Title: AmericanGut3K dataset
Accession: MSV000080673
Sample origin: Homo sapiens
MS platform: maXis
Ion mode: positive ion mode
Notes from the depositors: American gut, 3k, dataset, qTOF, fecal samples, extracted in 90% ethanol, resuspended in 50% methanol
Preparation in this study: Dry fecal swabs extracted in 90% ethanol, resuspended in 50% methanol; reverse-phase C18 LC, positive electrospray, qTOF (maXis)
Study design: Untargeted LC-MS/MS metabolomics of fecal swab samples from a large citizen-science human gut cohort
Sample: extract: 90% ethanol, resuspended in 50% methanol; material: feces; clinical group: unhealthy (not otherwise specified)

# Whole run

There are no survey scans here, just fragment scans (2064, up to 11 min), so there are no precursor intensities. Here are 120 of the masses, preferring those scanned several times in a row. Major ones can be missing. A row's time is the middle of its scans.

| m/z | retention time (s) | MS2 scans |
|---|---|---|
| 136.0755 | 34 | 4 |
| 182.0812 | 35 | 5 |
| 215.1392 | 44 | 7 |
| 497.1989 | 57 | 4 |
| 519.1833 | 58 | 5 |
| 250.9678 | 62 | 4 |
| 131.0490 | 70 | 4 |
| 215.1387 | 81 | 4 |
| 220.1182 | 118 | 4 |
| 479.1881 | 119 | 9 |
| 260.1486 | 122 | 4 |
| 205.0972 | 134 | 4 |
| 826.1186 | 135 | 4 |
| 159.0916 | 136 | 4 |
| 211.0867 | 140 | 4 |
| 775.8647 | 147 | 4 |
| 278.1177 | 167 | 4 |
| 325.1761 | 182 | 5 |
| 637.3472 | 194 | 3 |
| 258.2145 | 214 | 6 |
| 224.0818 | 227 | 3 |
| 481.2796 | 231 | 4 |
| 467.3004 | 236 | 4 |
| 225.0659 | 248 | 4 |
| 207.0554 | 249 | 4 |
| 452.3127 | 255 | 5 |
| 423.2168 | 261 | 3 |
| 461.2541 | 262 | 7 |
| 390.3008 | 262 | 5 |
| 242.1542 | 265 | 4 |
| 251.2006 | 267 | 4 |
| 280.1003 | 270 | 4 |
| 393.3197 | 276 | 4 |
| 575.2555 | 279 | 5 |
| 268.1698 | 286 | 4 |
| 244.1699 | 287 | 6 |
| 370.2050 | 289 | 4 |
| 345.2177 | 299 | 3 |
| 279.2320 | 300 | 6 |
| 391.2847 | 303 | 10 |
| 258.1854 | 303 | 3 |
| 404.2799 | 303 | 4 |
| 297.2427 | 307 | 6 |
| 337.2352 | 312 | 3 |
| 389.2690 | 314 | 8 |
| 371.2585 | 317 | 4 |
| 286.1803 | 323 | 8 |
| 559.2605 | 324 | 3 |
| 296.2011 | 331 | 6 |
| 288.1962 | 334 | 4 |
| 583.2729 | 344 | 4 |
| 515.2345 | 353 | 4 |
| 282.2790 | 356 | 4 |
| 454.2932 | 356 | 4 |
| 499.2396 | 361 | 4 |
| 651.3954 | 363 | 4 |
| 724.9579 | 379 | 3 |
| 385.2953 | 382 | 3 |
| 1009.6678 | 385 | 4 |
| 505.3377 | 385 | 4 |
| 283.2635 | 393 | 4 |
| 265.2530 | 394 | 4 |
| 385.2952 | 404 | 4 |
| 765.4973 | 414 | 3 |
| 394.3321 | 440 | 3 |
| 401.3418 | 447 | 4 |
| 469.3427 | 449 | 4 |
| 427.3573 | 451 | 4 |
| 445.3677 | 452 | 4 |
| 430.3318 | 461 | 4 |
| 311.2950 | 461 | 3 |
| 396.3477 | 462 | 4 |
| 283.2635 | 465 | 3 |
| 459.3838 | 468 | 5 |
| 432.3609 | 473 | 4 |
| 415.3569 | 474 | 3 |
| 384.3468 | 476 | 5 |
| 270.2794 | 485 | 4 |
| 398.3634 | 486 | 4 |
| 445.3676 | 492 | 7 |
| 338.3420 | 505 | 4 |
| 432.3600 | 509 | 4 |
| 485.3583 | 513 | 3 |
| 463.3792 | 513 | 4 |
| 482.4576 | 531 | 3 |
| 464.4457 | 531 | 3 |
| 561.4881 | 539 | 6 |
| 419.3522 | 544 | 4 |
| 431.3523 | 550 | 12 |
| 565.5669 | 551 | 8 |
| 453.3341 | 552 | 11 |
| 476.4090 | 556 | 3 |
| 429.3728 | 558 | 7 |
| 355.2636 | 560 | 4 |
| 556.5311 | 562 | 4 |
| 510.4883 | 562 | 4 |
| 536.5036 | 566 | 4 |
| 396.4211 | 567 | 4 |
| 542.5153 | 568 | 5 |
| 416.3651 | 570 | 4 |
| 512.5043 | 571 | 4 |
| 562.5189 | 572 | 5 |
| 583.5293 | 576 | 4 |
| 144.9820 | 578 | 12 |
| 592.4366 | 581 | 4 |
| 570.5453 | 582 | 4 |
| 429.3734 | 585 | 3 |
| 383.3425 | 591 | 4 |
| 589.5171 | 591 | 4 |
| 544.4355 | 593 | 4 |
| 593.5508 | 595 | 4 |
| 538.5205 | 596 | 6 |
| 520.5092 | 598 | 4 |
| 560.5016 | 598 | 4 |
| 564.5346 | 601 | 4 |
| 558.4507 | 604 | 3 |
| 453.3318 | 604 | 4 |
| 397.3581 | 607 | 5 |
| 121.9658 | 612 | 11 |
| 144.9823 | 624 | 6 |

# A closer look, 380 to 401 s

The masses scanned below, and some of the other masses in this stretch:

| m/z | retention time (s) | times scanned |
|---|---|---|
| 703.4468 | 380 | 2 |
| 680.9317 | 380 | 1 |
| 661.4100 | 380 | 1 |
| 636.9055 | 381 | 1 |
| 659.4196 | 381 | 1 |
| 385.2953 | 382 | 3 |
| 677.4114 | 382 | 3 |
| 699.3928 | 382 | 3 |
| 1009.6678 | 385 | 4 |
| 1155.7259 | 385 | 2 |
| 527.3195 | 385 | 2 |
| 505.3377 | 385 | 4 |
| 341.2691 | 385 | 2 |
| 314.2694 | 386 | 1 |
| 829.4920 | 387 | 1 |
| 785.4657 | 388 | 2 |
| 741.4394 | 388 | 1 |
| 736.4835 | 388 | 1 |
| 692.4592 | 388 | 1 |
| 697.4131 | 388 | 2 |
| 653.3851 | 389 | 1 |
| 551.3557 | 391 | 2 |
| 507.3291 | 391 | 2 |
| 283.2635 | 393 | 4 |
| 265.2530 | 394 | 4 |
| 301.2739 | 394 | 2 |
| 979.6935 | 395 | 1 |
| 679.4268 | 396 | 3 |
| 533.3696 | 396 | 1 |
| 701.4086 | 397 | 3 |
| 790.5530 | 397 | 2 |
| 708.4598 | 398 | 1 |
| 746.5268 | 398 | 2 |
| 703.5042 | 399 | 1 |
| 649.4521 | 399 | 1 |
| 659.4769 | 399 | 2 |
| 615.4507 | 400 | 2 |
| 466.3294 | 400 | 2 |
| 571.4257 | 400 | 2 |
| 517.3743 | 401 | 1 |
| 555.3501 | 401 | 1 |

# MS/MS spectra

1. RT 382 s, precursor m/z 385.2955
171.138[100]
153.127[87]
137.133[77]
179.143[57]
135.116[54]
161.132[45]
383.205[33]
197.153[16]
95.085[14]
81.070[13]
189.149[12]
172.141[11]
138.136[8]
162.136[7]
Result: Ion formula probably C22H41O5+.
Fragment ions:
  197.153 C12H21O2+
  189.149 C10H21O3+
  179.143 C12H19O+
  171.138 C10H19O2+
  161.132 C12H17+
  153.127 C10H17O+
  137.133 C10H17+
  135.116 C10H15+
  95.085 C7H11+
  81.070 C6H9+

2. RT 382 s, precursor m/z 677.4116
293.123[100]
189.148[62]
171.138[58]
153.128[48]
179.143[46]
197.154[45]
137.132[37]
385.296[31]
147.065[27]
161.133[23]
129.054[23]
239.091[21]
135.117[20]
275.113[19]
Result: C34H61O13+; most likely C34H60O13 as [M+H]+. No structure assigned.
Chance of each structure for C34H60O13 [M+H]+:
  10% CCCCCCCC=CC(CC(=O)O)OC(=O)CC(CCCCCCC)OC1OC(C)C(O)C(O)C1OC1OC(C)C(O)C(O)C1O (in silico)
  3% CCCCCC=CCCC(CC(=O)OC(CCCCCCC)CC(=O)O)OC1OC(C)C(O)C(O)C1OC1OC(C)C(O)C(O)C1O
  87% none of these
Fragment ions:
  293.123 C12H21O8+
  275.113 C12H19O7+
  239.091 C12H15O5+
  197.154 C12H21O2+
  189.148 C10H21O3+
  179.143 C12H19O+
  171.138 C10H19O2+
  161.133 C12H17+
  153.128 C10H17O+
  147.065 C6H11O4+
  137.132 C10H17+
  135.117 C10H15+
  129.054 C6H9O3+

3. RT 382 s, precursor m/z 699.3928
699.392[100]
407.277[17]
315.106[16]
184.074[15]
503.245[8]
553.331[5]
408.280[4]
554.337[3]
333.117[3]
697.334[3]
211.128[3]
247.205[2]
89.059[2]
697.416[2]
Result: Elutes with scan 2, and together they fit one molecule, C34H60O13, as [M+H]+ there and [M+Na]+ here. From this scan alone: No confident formula. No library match.

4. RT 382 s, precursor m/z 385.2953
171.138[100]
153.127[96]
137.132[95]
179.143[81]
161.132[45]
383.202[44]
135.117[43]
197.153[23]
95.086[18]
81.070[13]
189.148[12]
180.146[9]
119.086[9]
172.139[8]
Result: Ion formula probably C22H41O5+.
Fragment ions:
  197.153 C12H21O2+
  189.148 C10H21O3+
  179.143 C12H19O+
  171.138 C10H19O2+
  161.132 C12H17+
  153.127 C10H17O+
  137.132 C10H17+
  135.117 C10H15+
  119.086 C9H11+
  95.086 C7H11+
  81.070 C6H9+

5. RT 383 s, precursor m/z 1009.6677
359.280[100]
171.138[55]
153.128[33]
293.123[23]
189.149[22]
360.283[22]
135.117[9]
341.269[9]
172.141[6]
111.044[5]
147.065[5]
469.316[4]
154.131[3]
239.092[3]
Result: Ion formula probably C52H97O18+.
Fragment ions:
  469.316 C26H45O7+
  359.280 C20H39O5+
  341.269 C20H37O4+
  293.123 C12H21O8+
  189.149 C10H21O3+
  171.138 C10H19O2+
  153.128 C10H17O+
  147.065 C6H11O4+
  135.117 C10H15+
  111.044 C6H7O2+

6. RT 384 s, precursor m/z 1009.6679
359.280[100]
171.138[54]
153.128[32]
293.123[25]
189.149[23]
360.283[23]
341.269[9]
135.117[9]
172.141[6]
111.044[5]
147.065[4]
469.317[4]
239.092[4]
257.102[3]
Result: Ion formula probably C52H97O18+.
Fragment ions:
  469.317 C26H45O7+
  359.280 C20H39O5+
  341.269 C20H37O4+
  293.123 C12H21O8+
  189.149 C10H21O3+
  171.138 C10H19O2+
  153.128 C10H17O+
  147.065 C6H11O4+
  135.117 C10H15+
  111.044 C6H7O2+

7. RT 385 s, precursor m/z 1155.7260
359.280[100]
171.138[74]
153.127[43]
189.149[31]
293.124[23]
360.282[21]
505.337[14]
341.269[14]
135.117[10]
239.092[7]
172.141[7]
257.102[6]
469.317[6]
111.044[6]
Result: C56H108NaO22+; most likely C28H54O11 as [2M+Na]+. No structure assigned. Another ion of the same compound would help confirm this.
Fragment ions:
  505.337 C26H49O9+
  469.317 C26H45O7+
  359.280 C20H39O5+
  341.269 C20H37O4+
  293.124 C12H21O8+
  257.102 C12H17O6+
  239.092 C12H15O5+
  189.149 C10H21O3+
  171.138 C10H19O2+
  153.127 C10H17O+
  135.117 C10H15+
  111.044 C6H7O2+

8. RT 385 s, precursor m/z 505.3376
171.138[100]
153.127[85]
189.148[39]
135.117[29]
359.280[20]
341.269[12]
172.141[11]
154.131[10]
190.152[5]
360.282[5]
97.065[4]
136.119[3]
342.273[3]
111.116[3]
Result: [M+H]+ of Rha-C10-C10 (C26H48O9); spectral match. CCCCCCCC(CC(=O)O)OC(=O)CC(CCCCCCC)OC1OC(C)C(O)C(O)C1O Regioisomers cannot be ruled out by MS2.
Fragment ions:
  359.280 C20H39O5+
  341.269 C20H37O4+
  189.148 C10H21O3+
  171.138 C10H19O2+
  153.127 C10H17O+
  135.117 C10H15+
  111.116 C8H15+
  97.065 C6H9O+

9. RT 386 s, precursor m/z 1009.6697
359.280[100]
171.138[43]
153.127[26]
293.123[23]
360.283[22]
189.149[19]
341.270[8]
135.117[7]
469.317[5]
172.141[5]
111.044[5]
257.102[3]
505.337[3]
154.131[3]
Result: Comes out with scan 8, and together they fit one molecule, C26H48O9, as [M+H]+ there and [2M+H]+ here. So this ion is probably C52H97O18+.
Fragment ions:
  469.317 C26H45O7+
  359.280 C20H39O5+
  293.123 C12H21O8+
  189.149 C10H21O3+
  171.138 C10H19O2+
  153.127 C10H17O+
  135.117 C10H15+
  111.044 C6H7O2+

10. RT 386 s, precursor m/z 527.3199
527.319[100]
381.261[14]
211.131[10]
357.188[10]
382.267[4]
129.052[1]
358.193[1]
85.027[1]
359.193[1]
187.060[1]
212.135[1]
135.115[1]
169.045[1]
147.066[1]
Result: Appears at about the same time as scan 8, and together they fit one molecule, C26H48O9, as [M+H]+ there and [M+Na]+ here. [M+Na]+ of C26H48O9; probably Rha-C10-C10, CCCCCCCC(CC(=O)O)OC(=O)CC(CCCCCCC)OC1OC(C)C(O)C(O)C1O or a near isomer.
Fragment ions:
  527.319 C26H48NaO9+ (precursor)
  381.261 C20H38NaO5+
  357.188 C16H30NaO7+
  211.131 C10H20NaO3+
  187.060 C8H11O5+
  147.066 C6H11O4+
  129.052 C4H10NaO3+

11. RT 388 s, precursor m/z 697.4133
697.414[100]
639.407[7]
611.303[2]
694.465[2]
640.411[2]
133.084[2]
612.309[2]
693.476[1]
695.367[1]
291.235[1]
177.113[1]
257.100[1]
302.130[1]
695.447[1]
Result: Ion formula probably C35H62NaO12+. Another ion of the same compound would help confirm this.
Fragment ions:
  697.414 C35H62NaO12+ (precursor)
  612.309 C29H49NaO12+•
  611.303 C29H48NaO12+ loss of C6H14
  302.130 C21H18O2+•
  257.100 C10H18NaO6+

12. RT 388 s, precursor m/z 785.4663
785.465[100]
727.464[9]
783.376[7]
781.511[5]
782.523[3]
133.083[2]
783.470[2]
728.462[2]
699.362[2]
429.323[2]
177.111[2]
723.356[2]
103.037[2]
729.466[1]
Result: Ion formula probably C39H70NaO14+. Another ion of the same compound would help confirm this.

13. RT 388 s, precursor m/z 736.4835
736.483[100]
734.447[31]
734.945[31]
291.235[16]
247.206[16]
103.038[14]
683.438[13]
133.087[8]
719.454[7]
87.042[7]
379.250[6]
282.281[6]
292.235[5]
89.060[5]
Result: C37H70NO13+; most likely C37H66O13 as [M+NH4]+. No structure assigned.

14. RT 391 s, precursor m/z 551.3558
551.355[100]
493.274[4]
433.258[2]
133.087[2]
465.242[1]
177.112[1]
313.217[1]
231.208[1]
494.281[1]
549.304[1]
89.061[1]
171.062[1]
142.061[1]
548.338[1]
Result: Ion formula probably C31H51O8+. A better scan would help confirm this.

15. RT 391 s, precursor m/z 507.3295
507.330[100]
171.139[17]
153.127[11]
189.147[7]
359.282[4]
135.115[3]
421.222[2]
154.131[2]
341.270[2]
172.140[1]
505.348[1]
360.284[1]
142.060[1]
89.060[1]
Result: Ion formula C27H48NaO7+; adduct and structure open. A better scan would help confirm this.

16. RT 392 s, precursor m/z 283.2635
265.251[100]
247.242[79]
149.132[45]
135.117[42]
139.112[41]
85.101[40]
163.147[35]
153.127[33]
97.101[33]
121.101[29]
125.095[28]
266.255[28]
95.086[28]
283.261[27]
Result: Ion formula C18H35O2+; adduct and structure open.
Fragment ions:
  283.261 C18H35O2+ (precursor)
  265.251 C18H33O+ loss of H2O
  247.242 C18H31+ loss of 2 H2O
  153.127 C10H17O+
  149.132 C11H17+
  139.112 C9H15O+
  135.117 C10H15+
  121.101 C9H13+
  97.101 C7H13+
  95.086 C7H11+
  85.101 C6H13+

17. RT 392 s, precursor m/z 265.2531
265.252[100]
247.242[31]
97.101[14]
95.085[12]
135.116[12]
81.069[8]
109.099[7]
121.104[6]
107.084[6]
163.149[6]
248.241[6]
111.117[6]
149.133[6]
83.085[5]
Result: Ion formula C18H33O+; adduct and structure open.
Fragment ions:
  265.252 C18H33O+ (precursor)
  247.242 C18H31+ loss of H2O
  135.116 C10H15+
  111.117 C8H15+
  97.101 C7H13+
  95.085 C7H11+
  83.085 C6H11+
  81.069 C6H9+

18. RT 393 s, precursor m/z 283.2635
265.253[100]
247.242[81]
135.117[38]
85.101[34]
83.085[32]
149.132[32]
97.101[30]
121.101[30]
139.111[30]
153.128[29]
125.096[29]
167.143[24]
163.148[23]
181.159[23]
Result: Ion formula C18H35O2+; adduct and structure open.
Fragment ions:
  265.253 C18H33O+ loss of H2O
  247.242 C18H31+ loss of 2 H2O
  181.159 C12H21O+
  167.143 C11H19O+
  153.128 C10H17O+
  149.132 C11H17+
  139.111 C9H15O+
  135.117 C10H15+
  125.096 C8H13O+
  121.101 C9H13+
  97.101 C7H13+
  85.101 C6H13+
  83.085 C6H11+

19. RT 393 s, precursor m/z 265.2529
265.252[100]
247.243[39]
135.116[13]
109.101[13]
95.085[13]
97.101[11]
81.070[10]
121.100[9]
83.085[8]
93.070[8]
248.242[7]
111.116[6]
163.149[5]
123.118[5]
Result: C18H33O+; most likely C18H34O2 as [M+H-H2O]+. No structure assigned.
Fragment ions:
  265.252 C18H33O+ (precursor)
  247.243 C18H31+ loss of H2O
  135.116 C10H15+
  121.100 C9H13+
  111.116 C8H15+
  109.101 C8H13+
  97.101 C7H13+
  95.085 C7H11+
  93.070 C7H9+
  83.085 C6H11+
  81.070 C6H9+

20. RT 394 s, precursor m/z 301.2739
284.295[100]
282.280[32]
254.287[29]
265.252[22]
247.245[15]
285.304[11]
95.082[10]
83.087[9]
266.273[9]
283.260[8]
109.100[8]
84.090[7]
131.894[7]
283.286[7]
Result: Ion formula probably C18H37O3+. Much of the strong signal is not assigned to this ion.

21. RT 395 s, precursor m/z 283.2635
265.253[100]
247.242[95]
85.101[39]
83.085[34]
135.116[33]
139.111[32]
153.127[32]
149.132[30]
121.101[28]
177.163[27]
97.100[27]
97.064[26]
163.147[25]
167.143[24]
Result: Elutes with scan 19, and together they fit one molecule, C18H34O2, as [M+H-H2O]+ there and [M+H]+ here. The ion is then C18H35O2+.
Fragment ions:
  265.253 C18H33O+ loss of H2O
  247.242 C18H31+ loss of 2 H2O
  167.143 C11H19O+
  153.127 C10H17O+
  149.132 C11H17+
  139.111 C9H15O+
  135.116 C10H15+
  121.101 C9H13+
  97.100 C7H13+
  97.064 C6H9O+
  85.101 C6H13+
  83.085 C6H11+

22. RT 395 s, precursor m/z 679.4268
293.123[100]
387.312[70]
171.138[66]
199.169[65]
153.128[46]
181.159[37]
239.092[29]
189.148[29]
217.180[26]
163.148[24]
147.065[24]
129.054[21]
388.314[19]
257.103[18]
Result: [M+H]+ of C34H62O13; a weak lead is CCCCCCCCCC(CC(=O)OC(CCCCCCC)CC(=O)O)OC1OC(C)C(O)C(O)C1OC1OC(C)C(O)C(O)C1O or something close to it.
Chance of each structure for C34H62O13 [M+H]+:
  18% CCCCCCCCCC(CC(=O)OC(CCCCCCC)CC(=O)O)OC1OC(C)C(O)C(O)C1OC1OC(C)C(O)C(O)C1O
  14% CCCCCCCCCC(CC(=O)O)OC(=O)CC(CCCCCCC)OC1OC(C)C(O)C(O)C1OC1OC(C)C(O)C(O)C1O
  68% none of these
Fragment ions:
  293.123 C12H21O8+
  239.092 C12H15O5+
  217.180 C12H25O3+
  199.169 C12H23O2+
  189.148 C10H21O3+
  181.159 C12H21O+
  171.138 C10H19O2+
  163.148 C12H19+
  153.128 C10H17O+
  147.065 C6H11O4+
  129.054 C6H9O3+

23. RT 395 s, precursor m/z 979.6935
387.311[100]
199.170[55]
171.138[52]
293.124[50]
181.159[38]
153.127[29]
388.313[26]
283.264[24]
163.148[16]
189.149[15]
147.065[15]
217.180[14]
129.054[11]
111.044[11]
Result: By mass alone: 171.138 C10H19O2+, 163.148 C12H19+, 153.127 C10H17O+, 147.065 C6H11O4+, 111.044 C6H7O2+. No confident formula. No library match.

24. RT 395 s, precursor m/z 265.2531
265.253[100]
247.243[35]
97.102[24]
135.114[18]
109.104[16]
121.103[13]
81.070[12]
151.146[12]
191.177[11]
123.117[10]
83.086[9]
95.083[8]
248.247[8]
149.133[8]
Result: Ion formula C18H33O+; adduct and structure open. A better scan would help confirm this.
Fragment ions:
  265.253 C18H33O+ (precursor)
  247.243 C18H31+ loss of H2O
  149.133 C11H17+
  123.117 C9H15+
  97.102 C7H13+
  83.086 C6H11+
  81.070 C6H9+

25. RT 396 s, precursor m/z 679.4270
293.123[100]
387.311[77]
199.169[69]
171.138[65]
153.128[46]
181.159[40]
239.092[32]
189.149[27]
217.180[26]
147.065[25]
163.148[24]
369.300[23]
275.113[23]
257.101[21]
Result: [M+H]+ of C34H62O13; a weak lead is CCCCCCCCCC(CC(=O)OC(CCCCCCC)CC(=O)O)OC1OC(C)C(O)C(O)C1OC1OC(C)C(O)C(O)C1O or something close to it. Class: Fatty Acyls.
Chance of each structure for C34H62O13 [M+H]+:
  18% CCCCCCCCCC(CC(=O)OC(CCCCCCC)CC(=O)O)OC1OC(C)C(O)C(O)C1OC1OC(C)C(O)C(O)C1O
  14% CCCCCCCCCC(CC(=O)O)OC(=O)CC(CCCCCCC)OC1OC(C)C(O)C(O)C1OC1OC(C)C(O)C(O)C1O
  68% none of these
Fragment ions:
  387.311 C22H43O5+
  369.300 C22H41O4+
  293.123 C12H21O8+
  275.113 C12H19O7+
  257.101 C12H17O6+
  239.092 C12H15O5+
  217.180 C12H25O3+
  199.169 C12H23O2+
  189.149 C10H21O3+
  181.159 C12H21O+
  171.138 C10H19O2+
  163.148 C12H19+
  153.128 C10H17O+
  147.065 C6H11O4+

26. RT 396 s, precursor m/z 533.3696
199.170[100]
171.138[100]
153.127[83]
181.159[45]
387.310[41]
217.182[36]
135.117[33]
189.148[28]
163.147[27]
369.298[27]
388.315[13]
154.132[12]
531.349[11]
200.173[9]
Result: [M+H]+ of C28H52O9; a weak lead is CCCCCCCCCC(CC(=O)OC(CCCCCCC)CC(=O)O)OC1OC(C)C(O)C(O)C1O or something close to it.
Chance of each structure for C28H52O9 [M+H]+:
  26% CCCCCCCCCC(CC(=O)OC(CCCCCCC)CC(=O)O)OC1OC(C)C(O)C(O)C1O
  18% CCCCCCCCCC(CC(=O)O)OC(=O)CC(CCCCCCC)OC1OC(C)C(O)C(O)C1O
  56% none of these
Fragment ions:
  387.310 C22H43O5+
  369.298 C22H41O4+
  199.170 C12H23O2+
  189.148 C10H21O3+
  181.159 C12H21O+
  171.138 C10H19O2+
  163.147 C12H19+
  153.127 C10H17O+
  135.117 C10H15+

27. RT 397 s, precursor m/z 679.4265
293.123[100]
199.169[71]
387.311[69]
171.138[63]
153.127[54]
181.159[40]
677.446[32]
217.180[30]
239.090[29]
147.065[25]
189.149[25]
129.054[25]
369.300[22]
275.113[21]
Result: [M+H]+ of C34H62O13; a weak lead is CCCCCCCCCC(CC(=O)OC(CCCCCCC)CC(=O)O)OC1OC(C)C(O)C(O)C1OC1OC(C)C(O)C(O)C1O or something close to it.
Chance of each structure for C34H62O13 [M+H]+:
  18% CCCCCCCCCC(CC(=O)OC(CCCCCCC)CC(=O)O)OC1OC(C)C(O)C(O)C1OC1OC(C)C(O)C(O)C1O
  14% CCCCCCCCCC(CC(=O)O)OC(=O)CC(CCCCCCC)OC1OC(C)C(O)C(O)C1OC1OC(C)C(O)C(O)C1O
  68% none of these
Fragment ions:
  387.311 C22H43O5+
  369.300 C22H41O4+
  293.123 C12H21O8+
  275.113 C12H19O7+
  239.090 C12H15O5+
  217.180 C12H25O3+
  199.169 C12H23O2+
  189.149 C10H21O3+
  181.159 C12H21O+
  171.138 C10H19O2+
  153.127 C10H17O+
  147.065 C6H11O4+
  129.054 C6H9O3+

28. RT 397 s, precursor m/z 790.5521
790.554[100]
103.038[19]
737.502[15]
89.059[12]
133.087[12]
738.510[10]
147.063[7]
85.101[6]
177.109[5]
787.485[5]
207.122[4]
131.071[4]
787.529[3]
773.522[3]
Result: C38H80NO15+; most likely C38H76O15 as [M+NH4]+. No structure assigned. A better scan would help confirm this.
Fragment ions:
  790.554 C38H80NO15+ (precursor)
  773.522 C38H77O15+ loss of NH3
  737.502 C38H73O13+ loss of 2 H2O + NH3
  207.122 C9H19O5+
  131.071 C6H11O3+
  103.038 C4H7O3+
  89.059 C4H9O2+
  85.101 C6H13+

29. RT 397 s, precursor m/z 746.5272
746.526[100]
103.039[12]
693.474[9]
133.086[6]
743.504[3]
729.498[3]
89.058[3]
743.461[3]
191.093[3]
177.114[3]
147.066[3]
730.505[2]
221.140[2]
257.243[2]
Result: Ion formula C36H76NO14+; adduct and structure open.
Fragment ions:
  746.526 C36H76NO14+ (precursor)
  729.498 C36H73O14+ loss of NH3
  191.093 C11H13NO2+•
  177.114 C11H15NO+•
  147.066 C6H11O4+
  133.086 C6H13O3+
  103.039 C4H7O3+

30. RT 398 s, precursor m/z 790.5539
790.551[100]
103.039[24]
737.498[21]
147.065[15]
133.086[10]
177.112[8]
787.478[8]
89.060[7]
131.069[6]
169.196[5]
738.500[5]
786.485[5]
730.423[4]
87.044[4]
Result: Ion formula probably C38H80NO15+. A better scan would help confirm this.

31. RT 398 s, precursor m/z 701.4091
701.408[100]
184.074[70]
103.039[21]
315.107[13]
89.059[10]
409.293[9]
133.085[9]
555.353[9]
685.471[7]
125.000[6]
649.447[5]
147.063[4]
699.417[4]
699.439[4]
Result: Comes out with scan 22, and the two masses fit one molecule, C34H62O13, as [M+H]+ there and [M+Na]+ here. Going by this scan only: By mass alone: 103.039 C4H7O3+, 89.059 C4H9O2+. No confident formula. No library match.

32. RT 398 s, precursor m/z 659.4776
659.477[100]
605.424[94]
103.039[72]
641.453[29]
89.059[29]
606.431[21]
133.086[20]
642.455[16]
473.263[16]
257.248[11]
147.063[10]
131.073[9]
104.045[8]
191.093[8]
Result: By mass alone: 133.086 C6H13O3+, 103.039 C4H7O3+, 89.059 C4H9O2+. Possible markers: 133.086 (polyethylene glycol unit), 89.059 (polyethylene glycol unit). No confident formula. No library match.

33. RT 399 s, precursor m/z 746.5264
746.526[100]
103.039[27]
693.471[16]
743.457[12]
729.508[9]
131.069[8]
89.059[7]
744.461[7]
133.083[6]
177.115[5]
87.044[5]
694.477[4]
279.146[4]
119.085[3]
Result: Ion formula probably C36H76NO14+.
Fragment ions:
  746.526 C36H76NO14+ (precursor)
  279.146 C15H21NO4+•
  177.115 C11H15NO+•
  131.069 C6H11O3+
  119.085 C9H11+
  103.039 C4H7O3+
  89.059 C4H9O2+
  87.044 C4H7O2+

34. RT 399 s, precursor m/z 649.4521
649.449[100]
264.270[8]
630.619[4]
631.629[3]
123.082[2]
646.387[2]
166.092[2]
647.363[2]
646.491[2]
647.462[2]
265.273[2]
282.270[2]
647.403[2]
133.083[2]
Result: Ion formula probably C32H66NaO11+. A better scan would help confirm this.

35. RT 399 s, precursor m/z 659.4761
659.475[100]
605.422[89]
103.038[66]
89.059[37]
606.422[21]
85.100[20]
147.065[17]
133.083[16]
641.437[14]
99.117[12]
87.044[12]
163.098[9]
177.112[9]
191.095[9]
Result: By mass alone: 163.098 C8H11N4+, 147.065 C6H11O4+, 99.117 C7H15+, 89.059 C4H9O2+, 87.044 C4H7O2+. Possible markers: 89.059 (polyethylene glycol unit). No confident formula. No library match.

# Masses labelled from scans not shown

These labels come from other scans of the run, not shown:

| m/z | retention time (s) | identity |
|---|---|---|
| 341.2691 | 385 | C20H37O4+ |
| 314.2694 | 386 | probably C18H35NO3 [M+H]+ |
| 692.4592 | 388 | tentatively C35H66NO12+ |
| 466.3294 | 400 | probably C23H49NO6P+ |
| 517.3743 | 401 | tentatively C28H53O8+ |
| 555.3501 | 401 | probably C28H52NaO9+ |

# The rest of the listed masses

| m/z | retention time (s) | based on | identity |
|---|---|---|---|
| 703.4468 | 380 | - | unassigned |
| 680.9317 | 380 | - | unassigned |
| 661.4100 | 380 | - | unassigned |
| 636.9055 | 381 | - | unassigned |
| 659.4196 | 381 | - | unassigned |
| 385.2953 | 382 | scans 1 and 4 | tentatively C22H41O5+ |
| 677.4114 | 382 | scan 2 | probably C34H60O13 [M+H]+ |
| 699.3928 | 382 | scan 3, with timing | probably [M+Na]+ of the molecule that gives 677.4114 (C34H60O13) |
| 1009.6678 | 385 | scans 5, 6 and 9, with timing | probably [2M+H]+ of the molecule that gives 505.3377 (putatively Rha-C10-C10 or an isomer) |
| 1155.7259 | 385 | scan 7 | probably C28H54O11 [2M+Na]+ |
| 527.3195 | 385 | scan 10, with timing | probably [M+Na]+ of the molecule that gives 505.3377 (putatively Rha-C10-C10 or an isomer) |
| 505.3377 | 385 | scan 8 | putatively Rha-C10-C10 or an isomer, C26H48O9 [M+H]+ |
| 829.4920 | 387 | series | likely a PEG-type polymer or detergent, one of a series with steps of C2H4O |
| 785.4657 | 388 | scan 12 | tentatively C39H70NaO14+, in a PEG-type series, so probably a contaminant |
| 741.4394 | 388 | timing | probably [M+Na]+ of the molecule that gives 736.4835 (C37H66O13) |
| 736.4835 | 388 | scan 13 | probably C37H66O13 [M+NH4]+ |
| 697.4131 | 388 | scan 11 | tentatively C35H62NaO12+, in a PEG-type series, so probably a contaminant |
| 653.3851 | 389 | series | likely a PEG-type polymer or detergent, one of a series with steps of C2H4O |
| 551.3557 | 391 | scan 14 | tentatively C31H51O8+ |
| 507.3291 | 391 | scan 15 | probably C27H48NaO7+ |
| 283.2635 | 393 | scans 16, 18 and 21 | C18H35O2+ |
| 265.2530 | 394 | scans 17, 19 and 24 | probably C18H34O2 [M+H-H2O]+ |
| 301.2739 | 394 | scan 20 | tentatively C18H37O3+ (the spectrum may be mixed) |
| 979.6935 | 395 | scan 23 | unassigned |
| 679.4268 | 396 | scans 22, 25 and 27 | tentatively CCCCCCCCCC(CC(=O)OC(CCCCCCC)CC(=O)O)OC1OC(C)C(O)C(O)C1OC1OC(C)C(O)C(O)C1O or an isomer, C34H62O13 [M+H]+ |
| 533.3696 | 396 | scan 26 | tentatively CCCCCCCCCC(CC(=O)OC(CCCCCCC)CC(=O)O)OC1OC(C)C(O)C(O)C1O or an isomer, C28H52O9 [M+H]+ |
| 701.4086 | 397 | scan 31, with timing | probably [M+Na]+ of the molecule that gives 679.4268 (C34H62O13) |
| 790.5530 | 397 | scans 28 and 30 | probably C38H76O15 [M+NH4]+ |
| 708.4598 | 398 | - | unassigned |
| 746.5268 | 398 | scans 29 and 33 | C36H76NO14+ |
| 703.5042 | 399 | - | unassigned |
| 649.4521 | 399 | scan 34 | tentatively C32H66NaO11+ |
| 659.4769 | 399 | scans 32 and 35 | unassigned |
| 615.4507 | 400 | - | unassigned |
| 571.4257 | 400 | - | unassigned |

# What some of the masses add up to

- At 382 s, 2 masses probably come from one molecule, C34H60O13: 677.4114 [M+H]+ and 699.3928 [M+Na]+.
- At 385 s, 3 masses probably come from one molecule, putatively Rha-C10-C10 or an isomer (C26H48O9): 505.3377 [M+H]+, 527.3195 [M+Na]+ and 1009.6678 [2M+H]+.
- At 388 s, 2 masses probably come from one molecule, C37H66O13: 736.4835 [M+NH4]+ and 741.4394 [M+Na]+.
- At 396 s, 2 masses probably come from one molecule, tentatively CCCCCCCCCC(CC(=O)OC(CCCCCCC)CC(=O)O)OC1OC(C)C(O)C(O)C1OC1OC(C)C(O)C(O)C1O or an isomer (C34H62O13): 679.4268 [M+H]+ and 701.4086 [M+Na]+.